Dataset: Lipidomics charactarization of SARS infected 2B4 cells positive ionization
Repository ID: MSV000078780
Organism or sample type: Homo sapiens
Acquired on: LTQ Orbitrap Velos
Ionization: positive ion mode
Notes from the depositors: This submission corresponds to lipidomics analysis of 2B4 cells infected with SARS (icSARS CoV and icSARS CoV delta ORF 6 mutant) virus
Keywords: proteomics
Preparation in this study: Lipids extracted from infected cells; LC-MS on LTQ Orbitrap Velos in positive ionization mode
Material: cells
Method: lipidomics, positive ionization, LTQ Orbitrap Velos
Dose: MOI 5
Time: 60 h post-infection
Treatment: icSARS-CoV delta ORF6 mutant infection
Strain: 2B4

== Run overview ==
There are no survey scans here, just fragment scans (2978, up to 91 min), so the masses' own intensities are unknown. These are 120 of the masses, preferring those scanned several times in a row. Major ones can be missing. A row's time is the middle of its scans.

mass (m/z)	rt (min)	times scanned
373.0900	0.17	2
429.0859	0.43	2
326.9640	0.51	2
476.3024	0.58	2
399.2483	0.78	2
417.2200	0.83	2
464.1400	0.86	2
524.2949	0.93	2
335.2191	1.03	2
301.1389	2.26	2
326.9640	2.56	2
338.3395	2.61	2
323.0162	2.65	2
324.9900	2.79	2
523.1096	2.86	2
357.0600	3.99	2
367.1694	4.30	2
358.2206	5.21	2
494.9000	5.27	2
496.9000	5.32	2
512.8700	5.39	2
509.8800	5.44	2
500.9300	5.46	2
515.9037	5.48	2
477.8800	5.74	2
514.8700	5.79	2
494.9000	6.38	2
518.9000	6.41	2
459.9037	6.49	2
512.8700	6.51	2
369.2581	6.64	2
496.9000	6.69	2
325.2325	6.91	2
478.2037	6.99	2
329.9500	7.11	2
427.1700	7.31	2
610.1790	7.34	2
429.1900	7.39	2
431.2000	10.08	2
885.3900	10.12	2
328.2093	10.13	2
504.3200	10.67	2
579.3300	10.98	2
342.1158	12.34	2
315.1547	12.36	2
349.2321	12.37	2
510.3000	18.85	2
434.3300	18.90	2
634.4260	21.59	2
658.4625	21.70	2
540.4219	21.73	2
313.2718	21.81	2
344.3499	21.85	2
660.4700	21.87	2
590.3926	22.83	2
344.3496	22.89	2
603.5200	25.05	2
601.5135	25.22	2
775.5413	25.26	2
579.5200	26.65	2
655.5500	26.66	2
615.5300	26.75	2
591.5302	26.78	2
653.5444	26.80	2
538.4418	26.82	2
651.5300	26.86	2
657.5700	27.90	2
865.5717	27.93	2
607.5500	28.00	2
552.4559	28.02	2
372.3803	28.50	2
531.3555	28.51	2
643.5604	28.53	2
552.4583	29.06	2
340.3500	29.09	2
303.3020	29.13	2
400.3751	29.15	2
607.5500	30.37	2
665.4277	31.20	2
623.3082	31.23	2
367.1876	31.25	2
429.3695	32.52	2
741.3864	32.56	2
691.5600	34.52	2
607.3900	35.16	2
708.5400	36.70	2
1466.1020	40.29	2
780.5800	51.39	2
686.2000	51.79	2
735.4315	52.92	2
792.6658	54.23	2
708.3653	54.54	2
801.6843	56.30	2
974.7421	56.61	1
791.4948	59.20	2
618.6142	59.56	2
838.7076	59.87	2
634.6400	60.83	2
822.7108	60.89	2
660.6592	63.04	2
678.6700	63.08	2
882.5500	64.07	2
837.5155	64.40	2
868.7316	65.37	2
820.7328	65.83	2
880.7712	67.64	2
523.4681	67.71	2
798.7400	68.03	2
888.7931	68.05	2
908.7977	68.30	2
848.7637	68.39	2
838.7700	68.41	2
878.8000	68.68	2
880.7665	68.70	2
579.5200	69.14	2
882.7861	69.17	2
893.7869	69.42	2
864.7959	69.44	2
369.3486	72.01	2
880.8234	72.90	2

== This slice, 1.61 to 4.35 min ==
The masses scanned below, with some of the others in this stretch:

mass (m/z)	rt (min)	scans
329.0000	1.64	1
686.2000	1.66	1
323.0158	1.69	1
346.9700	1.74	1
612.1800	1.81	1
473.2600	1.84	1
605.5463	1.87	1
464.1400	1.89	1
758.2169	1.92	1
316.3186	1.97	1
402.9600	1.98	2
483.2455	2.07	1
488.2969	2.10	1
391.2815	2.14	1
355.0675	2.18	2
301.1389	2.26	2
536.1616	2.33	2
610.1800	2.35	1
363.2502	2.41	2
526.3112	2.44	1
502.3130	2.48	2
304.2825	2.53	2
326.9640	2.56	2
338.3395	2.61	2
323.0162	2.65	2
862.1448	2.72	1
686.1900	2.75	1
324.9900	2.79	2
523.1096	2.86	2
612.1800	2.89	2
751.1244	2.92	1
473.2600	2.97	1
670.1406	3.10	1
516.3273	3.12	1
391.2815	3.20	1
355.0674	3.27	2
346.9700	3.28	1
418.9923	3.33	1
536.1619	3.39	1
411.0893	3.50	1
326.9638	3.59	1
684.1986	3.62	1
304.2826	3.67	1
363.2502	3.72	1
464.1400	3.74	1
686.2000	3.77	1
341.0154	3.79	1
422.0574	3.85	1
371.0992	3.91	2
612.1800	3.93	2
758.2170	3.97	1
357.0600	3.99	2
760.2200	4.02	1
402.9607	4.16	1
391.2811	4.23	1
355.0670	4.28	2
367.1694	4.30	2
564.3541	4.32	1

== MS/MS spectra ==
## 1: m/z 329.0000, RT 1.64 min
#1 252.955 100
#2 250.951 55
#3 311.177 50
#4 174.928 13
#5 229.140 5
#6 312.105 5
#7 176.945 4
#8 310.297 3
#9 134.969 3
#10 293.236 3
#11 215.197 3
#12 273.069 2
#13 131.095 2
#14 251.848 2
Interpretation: Reads as inorganic or metal-containing ion. A better scan would help confirm this. Confidence 0.73.

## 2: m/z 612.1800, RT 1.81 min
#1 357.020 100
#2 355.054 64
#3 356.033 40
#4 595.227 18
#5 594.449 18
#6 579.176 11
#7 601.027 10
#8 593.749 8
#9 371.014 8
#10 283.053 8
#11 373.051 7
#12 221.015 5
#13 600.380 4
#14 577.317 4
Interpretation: Reads as siloxane background ion. A better scan would help confirm this. Confidence 0.93.

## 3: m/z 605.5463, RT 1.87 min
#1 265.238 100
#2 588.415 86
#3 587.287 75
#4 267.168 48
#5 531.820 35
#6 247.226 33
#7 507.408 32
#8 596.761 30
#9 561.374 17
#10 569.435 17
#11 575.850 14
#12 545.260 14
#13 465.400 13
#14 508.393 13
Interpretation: The ion is C39H73O4+. A better scan would help confirm this.

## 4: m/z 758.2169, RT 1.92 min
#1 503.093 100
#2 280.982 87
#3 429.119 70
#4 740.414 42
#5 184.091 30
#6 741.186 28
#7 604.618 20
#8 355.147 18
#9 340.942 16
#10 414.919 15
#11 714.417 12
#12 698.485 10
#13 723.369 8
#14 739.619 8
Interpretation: Reads as siloxane background ion. A better scan would help confirm this. Confidence 0.93.

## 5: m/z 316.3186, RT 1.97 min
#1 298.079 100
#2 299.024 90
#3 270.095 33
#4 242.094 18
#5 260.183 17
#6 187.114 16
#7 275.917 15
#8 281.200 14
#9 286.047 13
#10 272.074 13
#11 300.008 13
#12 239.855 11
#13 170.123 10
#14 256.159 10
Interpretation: Best ion formula, uncertain: C19H42NO2+.

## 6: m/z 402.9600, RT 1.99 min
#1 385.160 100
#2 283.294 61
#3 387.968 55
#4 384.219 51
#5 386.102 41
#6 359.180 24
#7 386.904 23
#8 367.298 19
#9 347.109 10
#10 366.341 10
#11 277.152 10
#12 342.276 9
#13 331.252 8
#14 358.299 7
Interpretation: Reads as inorganic or metal-containing ion. A better scan would help confirm this. Confidence 0.78.

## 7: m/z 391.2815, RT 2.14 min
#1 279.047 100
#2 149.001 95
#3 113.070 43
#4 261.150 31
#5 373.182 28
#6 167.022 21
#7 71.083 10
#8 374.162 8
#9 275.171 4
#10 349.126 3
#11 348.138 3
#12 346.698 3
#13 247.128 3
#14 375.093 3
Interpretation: Best ion formula, uncertain: C24H39O4+. A better scan would help confirm this. Some main peaks are unassigned, so the spectrum may be mixed.

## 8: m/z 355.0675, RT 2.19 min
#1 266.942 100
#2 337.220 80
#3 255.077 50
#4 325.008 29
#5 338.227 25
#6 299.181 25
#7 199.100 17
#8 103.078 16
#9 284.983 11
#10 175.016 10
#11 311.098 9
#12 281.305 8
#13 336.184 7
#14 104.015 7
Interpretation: Reads as siloxane background ion. A better scan would help confirm this. Confidence 0.93.

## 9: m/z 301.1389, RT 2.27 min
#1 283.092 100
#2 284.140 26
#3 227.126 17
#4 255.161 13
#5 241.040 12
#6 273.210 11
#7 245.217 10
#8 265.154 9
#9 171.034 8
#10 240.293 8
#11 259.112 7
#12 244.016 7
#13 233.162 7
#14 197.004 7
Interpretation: Best ion formula, uncertain: C16H22NaO4+. Some main peaks are unassigned, so the spectrum may be mixed.

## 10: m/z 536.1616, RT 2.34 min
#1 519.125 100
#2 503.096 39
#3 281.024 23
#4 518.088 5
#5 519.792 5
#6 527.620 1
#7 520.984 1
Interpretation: Reads as siloxane background ion. A better scan would help confirm this. Confidence 0.93.

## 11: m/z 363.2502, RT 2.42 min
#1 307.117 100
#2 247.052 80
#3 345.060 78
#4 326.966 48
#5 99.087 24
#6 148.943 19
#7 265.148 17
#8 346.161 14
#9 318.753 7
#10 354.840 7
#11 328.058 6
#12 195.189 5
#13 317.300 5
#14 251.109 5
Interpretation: Best ion formula, uncertain: C22H35O4+. A better scan would help confirm this. Some main peaks are unassigned, so the spectrum may be mixed.

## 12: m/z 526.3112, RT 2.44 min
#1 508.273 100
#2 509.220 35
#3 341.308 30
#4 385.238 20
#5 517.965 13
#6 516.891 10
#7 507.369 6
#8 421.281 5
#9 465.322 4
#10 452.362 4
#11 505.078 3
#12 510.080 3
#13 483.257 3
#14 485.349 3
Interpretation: Best ion formula, uncertain: C24H49NO9P+. Some main peaks are unassigned, so the spectrum may be mixed.

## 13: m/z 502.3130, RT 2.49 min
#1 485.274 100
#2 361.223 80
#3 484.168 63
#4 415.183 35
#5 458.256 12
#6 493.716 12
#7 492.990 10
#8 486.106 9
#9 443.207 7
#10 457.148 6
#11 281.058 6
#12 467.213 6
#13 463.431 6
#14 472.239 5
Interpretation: Best ion formula, uncertain: C29H44NO6+. A better scan would help confirm this.

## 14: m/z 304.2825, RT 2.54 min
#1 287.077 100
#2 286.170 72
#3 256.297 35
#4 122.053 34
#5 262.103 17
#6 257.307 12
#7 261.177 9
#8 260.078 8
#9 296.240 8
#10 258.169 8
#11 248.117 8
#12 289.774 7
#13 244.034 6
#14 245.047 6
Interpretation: The ion is C17H38NO3+. A better scan would help confirm this. Some main peaks are unassigned, so the spectrum may be mixed.

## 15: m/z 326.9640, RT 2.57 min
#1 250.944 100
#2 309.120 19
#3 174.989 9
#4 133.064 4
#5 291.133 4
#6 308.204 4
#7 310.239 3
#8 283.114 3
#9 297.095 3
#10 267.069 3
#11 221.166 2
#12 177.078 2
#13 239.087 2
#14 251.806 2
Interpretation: Tentative formulas, best first: C10H9FKN2O3S2+, score 0.51. The first would be C10H9FN2O3S2 as [M+K]+. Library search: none.

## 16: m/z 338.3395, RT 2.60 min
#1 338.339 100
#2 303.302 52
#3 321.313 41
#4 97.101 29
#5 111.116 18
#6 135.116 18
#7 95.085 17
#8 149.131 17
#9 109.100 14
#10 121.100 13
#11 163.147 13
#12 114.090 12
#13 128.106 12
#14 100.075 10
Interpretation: Likely formula C22H43NO ([M+H]+, ion C22H44NO+). Confidence 0.97. Class: Fatty Acyls.
Peak formulas, by exact mass:
- 95.085 C7H11+
- 97.101 C7H13+
- 100.075 C5H10NO+
- 109.100 C8H13+
- 111.116 C8H15+
- 114.090 C6H12NO+
- 121.100 C9H13+
- 128.106 C7H14NO+
- 135.116 C10H15+
- 149.131 C11H17+
- 163.147 C12H19+
- 303.302 C22H39+ (loss of H2O + NH3)
- 321.313 C22H41O+ (loss of NH3)
- 338.339 precursor

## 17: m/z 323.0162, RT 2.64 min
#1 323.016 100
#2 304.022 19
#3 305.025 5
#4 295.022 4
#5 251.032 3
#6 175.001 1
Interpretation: Best ion formula, uncertain: C9H13N2O7P2+. A better scan would help confirm this.

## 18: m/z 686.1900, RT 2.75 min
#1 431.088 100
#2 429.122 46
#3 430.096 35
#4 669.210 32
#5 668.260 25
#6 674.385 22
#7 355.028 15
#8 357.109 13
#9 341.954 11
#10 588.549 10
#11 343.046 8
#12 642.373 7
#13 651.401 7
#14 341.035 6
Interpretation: Tentative formulas, best first: C29H36NO18+, score 0.22. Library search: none.

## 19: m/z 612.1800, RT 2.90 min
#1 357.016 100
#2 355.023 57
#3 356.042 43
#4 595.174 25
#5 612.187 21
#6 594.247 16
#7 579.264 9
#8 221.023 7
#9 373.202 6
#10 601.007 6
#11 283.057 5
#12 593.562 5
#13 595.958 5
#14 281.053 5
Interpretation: Reads as siloxane background ion. A better scan would help confirm this. Confidence 0.93.

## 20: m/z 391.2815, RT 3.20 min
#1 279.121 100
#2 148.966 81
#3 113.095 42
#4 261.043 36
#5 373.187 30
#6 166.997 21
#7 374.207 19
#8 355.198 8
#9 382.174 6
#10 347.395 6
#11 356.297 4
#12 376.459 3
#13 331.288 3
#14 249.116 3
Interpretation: Best ion formula, uncertain: C24H39O4+. Some main peaks are unassigned, so the spectrum may be mixed.

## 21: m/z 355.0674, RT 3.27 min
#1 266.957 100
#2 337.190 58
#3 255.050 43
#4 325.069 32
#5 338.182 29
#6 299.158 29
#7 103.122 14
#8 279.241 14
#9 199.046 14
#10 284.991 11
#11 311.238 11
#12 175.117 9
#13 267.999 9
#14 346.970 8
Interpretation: Reads as siloxane background ion. A better scan would help confirm this. Confidence 0.93.

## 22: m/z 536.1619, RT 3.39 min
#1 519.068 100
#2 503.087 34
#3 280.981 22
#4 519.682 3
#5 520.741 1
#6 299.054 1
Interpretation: Reads as siloxane background ion. A better scan would help confirm this. Confidence 0.93.

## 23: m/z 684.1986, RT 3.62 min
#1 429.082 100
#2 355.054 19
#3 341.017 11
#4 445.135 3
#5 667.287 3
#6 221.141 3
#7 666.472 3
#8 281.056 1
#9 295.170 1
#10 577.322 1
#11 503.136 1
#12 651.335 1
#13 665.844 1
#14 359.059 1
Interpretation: Reads as siloxane background ion. A better scan would help confirm this. Confidence 0.93.

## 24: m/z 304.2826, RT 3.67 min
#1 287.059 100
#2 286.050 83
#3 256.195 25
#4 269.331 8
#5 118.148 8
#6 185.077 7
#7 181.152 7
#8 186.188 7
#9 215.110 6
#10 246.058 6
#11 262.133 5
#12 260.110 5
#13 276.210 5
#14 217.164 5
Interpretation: The ion is C17H38NO3+. A better scan would help confirm this. Some main peaks are unassigned, so the spectrum may be mixed.

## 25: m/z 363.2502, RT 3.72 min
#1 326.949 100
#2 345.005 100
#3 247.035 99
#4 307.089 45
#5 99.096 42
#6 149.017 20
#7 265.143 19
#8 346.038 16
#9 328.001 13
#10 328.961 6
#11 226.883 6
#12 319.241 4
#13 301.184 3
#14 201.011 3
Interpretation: Best ion formula, uncertain: C22H35O4+. Some main peaks are unassigned, so the spectrum may be mixed.

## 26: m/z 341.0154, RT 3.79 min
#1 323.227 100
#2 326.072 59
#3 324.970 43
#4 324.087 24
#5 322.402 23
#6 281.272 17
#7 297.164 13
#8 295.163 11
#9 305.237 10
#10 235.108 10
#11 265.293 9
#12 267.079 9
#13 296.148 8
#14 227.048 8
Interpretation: Reads as inorganic or metal-containing ion. A better scan would help confirm this. Confidence 0.78.

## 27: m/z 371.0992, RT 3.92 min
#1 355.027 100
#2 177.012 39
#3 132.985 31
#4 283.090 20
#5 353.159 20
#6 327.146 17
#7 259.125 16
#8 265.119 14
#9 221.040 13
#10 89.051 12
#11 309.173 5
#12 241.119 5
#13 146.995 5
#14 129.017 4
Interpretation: Reads as siloxane background ion. A better scan would help confirm this. Confidence 0.93.

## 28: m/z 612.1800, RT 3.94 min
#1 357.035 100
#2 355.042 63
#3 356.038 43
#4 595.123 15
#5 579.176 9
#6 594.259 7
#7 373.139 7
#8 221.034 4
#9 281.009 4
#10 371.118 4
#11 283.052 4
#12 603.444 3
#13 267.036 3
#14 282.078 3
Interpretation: Reads as siloxane background ion. A better scan would help confirm this. Confidence 0.93.

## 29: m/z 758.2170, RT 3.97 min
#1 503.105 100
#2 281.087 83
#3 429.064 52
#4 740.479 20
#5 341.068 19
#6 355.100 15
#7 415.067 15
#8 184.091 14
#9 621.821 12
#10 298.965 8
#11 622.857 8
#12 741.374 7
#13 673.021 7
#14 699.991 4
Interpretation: Reads as siloxane background ion. A better scan would help confirm this. Confidence 0.93.

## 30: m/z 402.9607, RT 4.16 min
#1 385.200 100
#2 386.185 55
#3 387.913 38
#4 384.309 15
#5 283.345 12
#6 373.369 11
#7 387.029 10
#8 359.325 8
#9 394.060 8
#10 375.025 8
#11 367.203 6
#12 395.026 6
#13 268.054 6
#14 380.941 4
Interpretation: Reads as inorganic or metal-containing ion. A better scan would help confirm this. Confidence 0.78.

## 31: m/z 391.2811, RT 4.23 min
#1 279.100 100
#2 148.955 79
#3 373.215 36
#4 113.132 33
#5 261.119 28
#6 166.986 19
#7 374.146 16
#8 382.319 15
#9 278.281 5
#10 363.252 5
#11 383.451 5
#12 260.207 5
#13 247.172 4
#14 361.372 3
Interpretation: Best ion formula, uncertain: C24H39O4+. Some main peaks are unassigned, so the spectrum may be mixed.

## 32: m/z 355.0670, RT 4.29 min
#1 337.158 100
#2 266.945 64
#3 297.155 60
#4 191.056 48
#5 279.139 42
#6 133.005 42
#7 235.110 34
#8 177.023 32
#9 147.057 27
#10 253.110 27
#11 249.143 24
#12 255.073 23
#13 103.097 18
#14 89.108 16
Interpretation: Reads as siloxane background ion. A better scan would help confirm this. Confidence 0.93.

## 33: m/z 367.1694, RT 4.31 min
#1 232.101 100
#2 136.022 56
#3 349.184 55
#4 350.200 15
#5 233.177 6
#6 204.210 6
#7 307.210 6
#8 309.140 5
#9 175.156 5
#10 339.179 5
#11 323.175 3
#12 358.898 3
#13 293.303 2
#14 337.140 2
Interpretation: The ion is C15H23N6O5+. A better scan would help confirm this. Some main peaks are unassigned, so the spectrum may be mixed.

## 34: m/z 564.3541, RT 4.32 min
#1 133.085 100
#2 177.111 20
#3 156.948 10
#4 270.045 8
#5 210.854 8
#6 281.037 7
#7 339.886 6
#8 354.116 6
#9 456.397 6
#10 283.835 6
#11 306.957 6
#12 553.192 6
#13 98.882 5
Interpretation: [M+NH4]+ of C24H50O13, probably dodecaethylene glycol, OCCOCCOCCOCCOCCOCCOCCOCCOCCOCCOCCOCCO. Confidence 0.77. Class: Organooxygen compounds.
Peak formulas, by exact mass:
- 133.085 C6H13O3+ (piece *CCOCCOCCO)
- 177.111 C8H17O4+ (piece *CCOCCOCCOCCO)
Ranked candidates for C24H50O13 [M+NH4]+:
- dodecaethylene glycol, OCCOCCOCCOCCOCCOCCOCCOCCOCCOCCOCCOCCO: 77%
- OCCOCCOCCOCCOCCOCCCCOCCOCCOCCOCCOCCOO: 4%
- not listed: 19%

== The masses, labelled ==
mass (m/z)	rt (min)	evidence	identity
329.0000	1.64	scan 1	probably an inorganic or metal-containing ion
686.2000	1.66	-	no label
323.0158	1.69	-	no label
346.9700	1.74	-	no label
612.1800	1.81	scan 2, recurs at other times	probably a siloxane background ion (perhaps background, or a peak's tail)
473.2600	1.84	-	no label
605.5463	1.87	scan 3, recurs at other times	probably C39H73O4+ (perhaps background, or a peak's tail)
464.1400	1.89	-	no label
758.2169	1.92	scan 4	probably a siloxane background ion
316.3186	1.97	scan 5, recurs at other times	tentatively C19H42NO2+ (perhaps background, or a peak's tail)
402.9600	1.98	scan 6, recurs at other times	probably an inorganic or metal-containing ion (perhaps background, or a peak's tail)
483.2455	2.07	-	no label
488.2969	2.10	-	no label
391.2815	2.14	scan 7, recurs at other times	tentatively C24H39O4+ (the spectrum may be mixed) (perhaps background, or a peak's tail)
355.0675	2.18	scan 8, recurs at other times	probably a siloxane background ion (perhaps background, or a peak's tail)
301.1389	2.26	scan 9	tentatively C16H22NaO4+ (the spectrum may be mixed)
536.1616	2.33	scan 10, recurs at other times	probably a siloxane background ion (perhaps background, or a peak's tail)
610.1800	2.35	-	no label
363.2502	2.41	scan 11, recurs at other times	tentatively C22H35O4+ (the spectrum may be mixed) (perhaps background, or a peak's tail)
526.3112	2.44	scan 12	tentatively C24H49NO9P+ (the spectrum may be mixed)
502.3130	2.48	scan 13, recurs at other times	tentatively C29H44NO6+ (perhaps background, or a peak's tail)
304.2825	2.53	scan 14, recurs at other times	probably C17H38NO3+ (the spectrum may be mixed) (perhaps background, or a peak's tail)
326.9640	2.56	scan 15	no label
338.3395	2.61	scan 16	probably C22H43NO [M+H]+
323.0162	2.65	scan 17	tentatively C9H13N2O7P2+
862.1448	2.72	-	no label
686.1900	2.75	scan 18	no label
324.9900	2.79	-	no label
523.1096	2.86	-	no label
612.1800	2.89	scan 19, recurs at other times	probably a siloxane background ion (perhaps background, or a peak's tail)
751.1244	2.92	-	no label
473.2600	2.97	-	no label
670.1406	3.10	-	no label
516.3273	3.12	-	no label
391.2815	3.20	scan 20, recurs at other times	tentatively C24H39O4+ (the spectrum may be mixed) (perhaps background, or a peak's tail)
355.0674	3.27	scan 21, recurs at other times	probably a siloxane background ion (perhaps background, or a peak's tail)
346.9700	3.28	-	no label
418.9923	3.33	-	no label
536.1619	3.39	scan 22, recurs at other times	probably a siloxane background ion (perhaps background, or a peak's tail)
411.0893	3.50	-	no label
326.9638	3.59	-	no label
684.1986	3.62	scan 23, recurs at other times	probably a siloxane background ion (perhaps background, or a peak's tail)
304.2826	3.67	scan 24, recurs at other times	probably C17H38NO3+ (the spectrum may be mixed) (perhaps background, or a peak's tail)
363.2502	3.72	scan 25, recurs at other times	tentatively C22H35O4+ (the spectrum may be mixed) (perhaps background, or a peak's tail)
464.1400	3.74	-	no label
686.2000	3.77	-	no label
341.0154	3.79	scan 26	probably an inorganic or metal-containing ion
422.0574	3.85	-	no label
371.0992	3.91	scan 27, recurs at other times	probably a siloxane background ion (perhaps background, or a peak's tail)
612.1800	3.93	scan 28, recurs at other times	probably a siloxane background ion (perhaps background, or a peak's tail)
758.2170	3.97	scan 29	probably a siloxane background ion
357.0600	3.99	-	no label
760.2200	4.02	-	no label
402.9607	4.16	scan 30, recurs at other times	probably an inorganic or metal-containing ion (perhaps background, or a peak's tail)
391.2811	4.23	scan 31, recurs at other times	tentatively C24H39O4+ (the spectrum may be mixed) (perhaps background, or a peak's tail)
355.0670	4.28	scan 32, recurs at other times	probably a siloxane background ion (perhaps background, or a peak's tail)
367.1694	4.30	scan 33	probably C15H23N6O5+ (the spectrum may be mixed)
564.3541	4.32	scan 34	likely dodecaethylene glycol, C24H50O13 [M+NH4]+, usually a lab contaminant